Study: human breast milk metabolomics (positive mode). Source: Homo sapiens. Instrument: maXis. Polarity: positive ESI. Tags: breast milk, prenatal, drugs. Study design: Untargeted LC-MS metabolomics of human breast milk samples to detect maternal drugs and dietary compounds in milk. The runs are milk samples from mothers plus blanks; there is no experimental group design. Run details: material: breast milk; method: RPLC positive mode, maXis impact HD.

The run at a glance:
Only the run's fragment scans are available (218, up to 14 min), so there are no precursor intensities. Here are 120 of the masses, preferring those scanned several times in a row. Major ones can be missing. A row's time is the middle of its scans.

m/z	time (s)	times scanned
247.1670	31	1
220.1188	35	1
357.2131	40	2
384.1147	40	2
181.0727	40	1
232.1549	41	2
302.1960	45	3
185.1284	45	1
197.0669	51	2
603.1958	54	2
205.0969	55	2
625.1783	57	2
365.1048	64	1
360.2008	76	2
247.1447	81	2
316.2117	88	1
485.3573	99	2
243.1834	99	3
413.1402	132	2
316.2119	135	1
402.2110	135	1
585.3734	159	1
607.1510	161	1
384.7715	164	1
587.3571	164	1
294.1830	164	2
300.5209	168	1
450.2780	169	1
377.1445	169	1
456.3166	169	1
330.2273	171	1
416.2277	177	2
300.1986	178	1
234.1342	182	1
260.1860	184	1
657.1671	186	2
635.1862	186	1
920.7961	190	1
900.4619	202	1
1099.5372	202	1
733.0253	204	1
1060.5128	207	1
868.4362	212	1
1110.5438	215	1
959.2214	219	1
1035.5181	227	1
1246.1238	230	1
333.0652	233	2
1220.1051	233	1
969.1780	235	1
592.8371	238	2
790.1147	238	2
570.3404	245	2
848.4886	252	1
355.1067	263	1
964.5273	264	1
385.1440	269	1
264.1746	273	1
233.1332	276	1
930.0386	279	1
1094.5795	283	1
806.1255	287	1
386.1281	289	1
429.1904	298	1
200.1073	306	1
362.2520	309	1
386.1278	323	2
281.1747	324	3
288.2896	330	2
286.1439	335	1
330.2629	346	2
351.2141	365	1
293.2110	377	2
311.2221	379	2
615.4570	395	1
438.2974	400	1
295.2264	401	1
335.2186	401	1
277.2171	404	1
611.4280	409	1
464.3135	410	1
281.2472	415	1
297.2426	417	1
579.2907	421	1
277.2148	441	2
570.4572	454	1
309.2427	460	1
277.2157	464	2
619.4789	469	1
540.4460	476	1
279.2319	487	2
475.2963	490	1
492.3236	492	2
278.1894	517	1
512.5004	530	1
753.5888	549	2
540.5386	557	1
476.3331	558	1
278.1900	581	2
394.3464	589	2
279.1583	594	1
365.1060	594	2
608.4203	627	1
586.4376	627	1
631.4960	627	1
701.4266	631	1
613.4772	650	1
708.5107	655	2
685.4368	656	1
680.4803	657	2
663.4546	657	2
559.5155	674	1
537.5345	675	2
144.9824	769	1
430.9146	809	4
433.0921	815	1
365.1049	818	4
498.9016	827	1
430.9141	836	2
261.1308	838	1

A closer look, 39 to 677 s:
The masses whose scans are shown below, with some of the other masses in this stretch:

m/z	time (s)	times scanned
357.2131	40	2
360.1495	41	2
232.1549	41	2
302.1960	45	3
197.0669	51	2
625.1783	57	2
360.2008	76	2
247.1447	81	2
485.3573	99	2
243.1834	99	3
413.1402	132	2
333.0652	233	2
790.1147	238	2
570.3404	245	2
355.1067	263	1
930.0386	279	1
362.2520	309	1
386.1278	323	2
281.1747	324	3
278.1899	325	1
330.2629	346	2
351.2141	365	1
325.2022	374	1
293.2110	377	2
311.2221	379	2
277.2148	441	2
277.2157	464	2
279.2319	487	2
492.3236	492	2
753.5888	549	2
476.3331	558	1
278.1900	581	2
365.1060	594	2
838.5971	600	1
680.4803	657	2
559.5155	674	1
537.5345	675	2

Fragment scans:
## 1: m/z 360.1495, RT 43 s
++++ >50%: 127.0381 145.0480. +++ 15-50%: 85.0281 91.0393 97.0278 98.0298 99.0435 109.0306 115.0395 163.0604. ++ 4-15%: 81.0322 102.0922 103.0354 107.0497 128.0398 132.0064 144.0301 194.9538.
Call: Likely formula C12H22O11 ([M+NH4]+, ion C12H26NO11+). Estimated probability 0.90.
Annotated peaks: 81.0322 C5H5O+; 85.0281 C4H5O2+; 91.0393 C3H7O3+; 97.0278 C5H5O2+; 99.0435 C5H7O2+; 107.0497 C7H7O+; 115.0395 C5H7O3+; 127.0381 C6H7O3+; 163.0604 C6H11O5+

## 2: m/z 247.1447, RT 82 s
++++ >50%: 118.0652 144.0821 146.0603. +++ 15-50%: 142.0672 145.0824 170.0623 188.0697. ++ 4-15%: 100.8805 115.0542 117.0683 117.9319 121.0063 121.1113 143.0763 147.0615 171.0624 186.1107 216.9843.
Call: Losses from the precursor: C3H9N to 188.0697. Candidate ion formulas, none certain: C14H19N2O2+ 0.35. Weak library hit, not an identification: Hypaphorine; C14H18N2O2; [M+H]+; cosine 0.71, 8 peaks.

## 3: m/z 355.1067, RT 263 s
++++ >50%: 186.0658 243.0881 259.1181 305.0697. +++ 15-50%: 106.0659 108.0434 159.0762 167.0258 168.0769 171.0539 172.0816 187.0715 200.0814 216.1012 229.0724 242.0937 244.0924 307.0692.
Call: Fragments with one fitting formula: 106.0659 C7H8N+. No formula scored well. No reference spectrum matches.

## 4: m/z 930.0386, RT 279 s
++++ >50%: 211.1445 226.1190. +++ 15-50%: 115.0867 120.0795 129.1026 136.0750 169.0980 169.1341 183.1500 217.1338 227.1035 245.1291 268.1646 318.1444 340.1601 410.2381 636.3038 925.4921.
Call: Fragments with one fitting formula: 115.0867 C5H11N2O+. No formula scored well. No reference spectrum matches.

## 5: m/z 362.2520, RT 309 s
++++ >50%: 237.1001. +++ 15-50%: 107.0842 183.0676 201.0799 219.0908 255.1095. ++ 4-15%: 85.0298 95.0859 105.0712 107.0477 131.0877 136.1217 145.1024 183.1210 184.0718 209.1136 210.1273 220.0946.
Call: Fragments with one fitting formula: 95.0859 C7H11+, 85.0298 C4H5O2+. No formula scored well. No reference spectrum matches.

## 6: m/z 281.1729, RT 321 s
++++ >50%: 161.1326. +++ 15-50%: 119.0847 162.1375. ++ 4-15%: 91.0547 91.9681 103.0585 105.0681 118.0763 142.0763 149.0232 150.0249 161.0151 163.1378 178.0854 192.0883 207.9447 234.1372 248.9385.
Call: Likely formula C16H24O4 ([M+H]+, ion C16H25O4+). A better scan would help confirm this. Estimated probability 0.92.
Annotated peaks: 91.0547 C7H7+; 119.0847 C9H11+; 149.0232 C8H5O3+; 161.1326 C12H17+

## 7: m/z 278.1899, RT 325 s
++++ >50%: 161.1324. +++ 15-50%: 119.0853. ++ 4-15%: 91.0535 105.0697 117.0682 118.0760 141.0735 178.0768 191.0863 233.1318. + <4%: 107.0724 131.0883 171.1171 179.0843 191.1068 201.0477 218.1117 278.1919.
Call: Best ion formula, uncertain: C20H24N+. Estimated probability 0.84.
Annotated peaks: 91.0535 C7H7+; 105.0697 C8H9+; 119.0853 C9H11+; 161.1324 C12H17+; 191.0863 C15H11+ (loss of C5H13N); 233.1318 C18H17+ (loss of C2H7N); 278.1919 C20H24N+ precursor

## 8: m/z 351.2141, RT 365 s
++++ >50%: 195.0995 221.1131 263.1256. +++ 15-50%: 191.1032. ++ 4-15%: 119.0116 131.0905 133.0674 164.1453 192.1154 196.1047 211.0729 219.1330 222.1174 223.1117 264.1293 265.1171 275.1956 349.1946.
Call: Best ion formula, uncertain: C18H32NaO5+. This ion alone may not settle the call. Estimated probability 0.56.
Annotated peaks: 191.1032 C10H16NaO2+; 195.0995 C9H16NaO3+; 221.1131 C11H18NaO3+; 263.1256 C13H20NaO4+ (loss of C5H12O)

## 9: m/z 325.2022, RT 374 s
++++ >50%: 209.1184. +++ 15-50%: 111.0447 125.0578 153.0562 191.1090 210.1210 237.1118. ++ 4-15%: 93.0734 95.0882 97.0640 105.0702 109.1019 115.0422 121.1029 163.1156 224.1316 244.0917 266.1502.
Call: Best ion formula, uncertain: C18H29O5+. Estimated probability 0.57.
Annotated peaks: 97.0640 C6H9O+; 105.0702 C8H9+; 109.1019 C8H13+; 111.0447 C6H7O2+; 121.1029 C9H13+; 153.0562 C8H9O3+; 191.1090 C12H15O2+; 209.1184 C12H17O3+; 237.1118 C13H17O4+ (loss of C5H12O)

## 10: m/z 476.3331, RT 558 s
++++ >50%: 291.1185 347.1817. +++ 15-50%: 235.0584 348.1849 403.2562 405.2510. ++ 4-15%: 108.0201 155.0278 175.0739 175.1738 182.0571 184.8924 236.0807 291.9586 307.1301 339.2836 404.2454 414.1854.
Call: Best ion formula, uncertain: C30H42N3O2+. A better scan would help confirm this. Some main peaks are unassigned, so the spectrum may be mixed.

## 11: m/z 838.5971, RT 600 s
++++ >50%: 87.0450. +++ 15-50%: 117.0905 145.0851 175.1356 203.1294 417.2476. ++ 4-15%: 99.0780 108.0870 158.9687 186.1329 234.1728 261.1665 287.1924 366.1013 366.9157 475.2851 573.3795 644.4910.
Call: Fragments with one fitting formula: 87.0450 C4H7O2+. No formula scored well. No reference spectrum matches.

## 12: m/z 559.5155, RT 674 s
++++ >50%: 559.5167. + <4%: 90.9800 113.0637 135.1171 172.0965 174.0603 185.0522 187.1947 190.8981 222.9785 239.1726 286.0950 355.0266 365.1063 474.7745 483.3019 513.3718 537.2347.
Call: Composition C34H68N2NaO2+; not identified further. This ion alone may not settle the call.

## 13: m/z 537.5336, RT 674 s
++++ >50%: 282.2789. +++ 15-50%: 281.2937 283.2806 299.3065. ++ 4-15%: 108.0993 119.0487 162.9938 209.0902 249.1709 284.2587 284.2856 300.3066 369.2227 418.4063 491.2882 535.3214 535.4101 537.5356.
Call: Tentatively N-[2-(hexadecanoylamino)ethyl]hexadecanamide, CCCCCCCCCCCCCCCC(=O)NCCNC(=O)CCCCCCCCCCCCCCC or a related isomer (C34H68N2O2, [M+H]+). A better scan would help confirm this. Estimated probability 0.70.
Annotated peaks: 119.0487 C8H7O+; 281.2937 C18H37N2+; 282.2789 C18H36NO+; 284.2587 C17H34NO2+; 299.3065 C18H39N2O+; 537.5356 C34H69N2O2+ precursor

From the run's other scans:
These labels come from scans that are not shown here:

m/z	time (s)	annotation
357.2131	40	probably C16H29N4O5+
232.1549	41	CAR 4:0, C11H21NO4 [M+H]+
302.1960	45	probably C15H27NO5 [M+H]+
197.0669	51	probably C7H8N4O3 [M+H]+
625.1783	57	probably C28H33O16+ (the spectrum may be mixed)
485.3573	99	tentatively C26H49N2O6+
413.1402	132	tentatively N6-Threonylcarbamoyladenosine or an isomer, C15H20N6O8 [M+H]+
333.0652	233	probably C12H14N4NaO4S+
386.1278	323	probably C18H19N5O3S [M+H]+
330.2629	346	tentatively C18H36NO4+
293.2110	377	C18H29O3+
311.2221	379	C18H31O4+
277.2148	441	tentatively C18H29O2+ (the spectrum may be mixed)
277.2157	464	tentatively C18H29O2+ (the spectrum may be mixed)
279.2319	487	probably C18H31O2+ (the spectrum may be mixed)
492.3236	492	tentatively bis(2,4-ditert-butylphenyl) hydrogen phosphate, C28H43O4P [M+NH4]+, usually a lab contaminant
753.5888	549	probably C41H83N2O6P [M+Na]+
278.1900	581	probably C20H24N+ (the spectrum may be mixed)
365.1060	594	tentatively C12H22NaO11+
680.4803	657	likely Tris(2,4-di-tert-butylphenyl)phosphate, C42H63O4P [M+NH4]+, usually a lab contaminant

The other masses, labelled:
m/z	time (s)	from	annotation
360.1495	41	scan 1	probably C12H22O11 [M+NH4]+
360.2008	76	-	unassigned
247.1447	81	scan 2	unassigned
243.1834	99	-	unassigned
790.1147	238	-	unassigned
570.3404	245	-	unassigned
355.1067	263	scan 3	unassigned
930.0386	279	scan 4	unassigned
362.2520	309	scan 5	unassigned
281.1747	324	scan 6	probably C16H24O4 [M+H]+
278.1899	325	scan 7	tentatively C20H24N+
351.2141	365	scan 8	tentatively C18H32NaO5+
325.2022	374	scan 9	tentatively C18H29O5+
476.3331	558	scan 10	tentatively C30H42N3O2+ (the spectrum may be mixed)
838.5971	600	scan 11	unassigned
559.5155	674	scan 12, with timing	probably [M+Na]+ of the molecule that gives 537.5345 (tentatively N-[2-(hexadecanoylamino)ethyl]hexadecanamide or an isomer), usually a lab contaminant
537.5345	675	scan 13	tentatively N-[2-(hexadecanoylamino)ethyl]hexadecanamide or an isomer, C34H68N2O2 [M+H]+, usually a lab contaminant

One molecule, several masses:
- At 675 s, 2 masses probably come from one molecule, tentatively N-[2-(hexadecanoylamino)ethyl]hexadecanamide or an isomer (C34H68N2O2), usually a lab contaminant: 537.5345 [M+H]+ and 559.5155 [M+Na]+.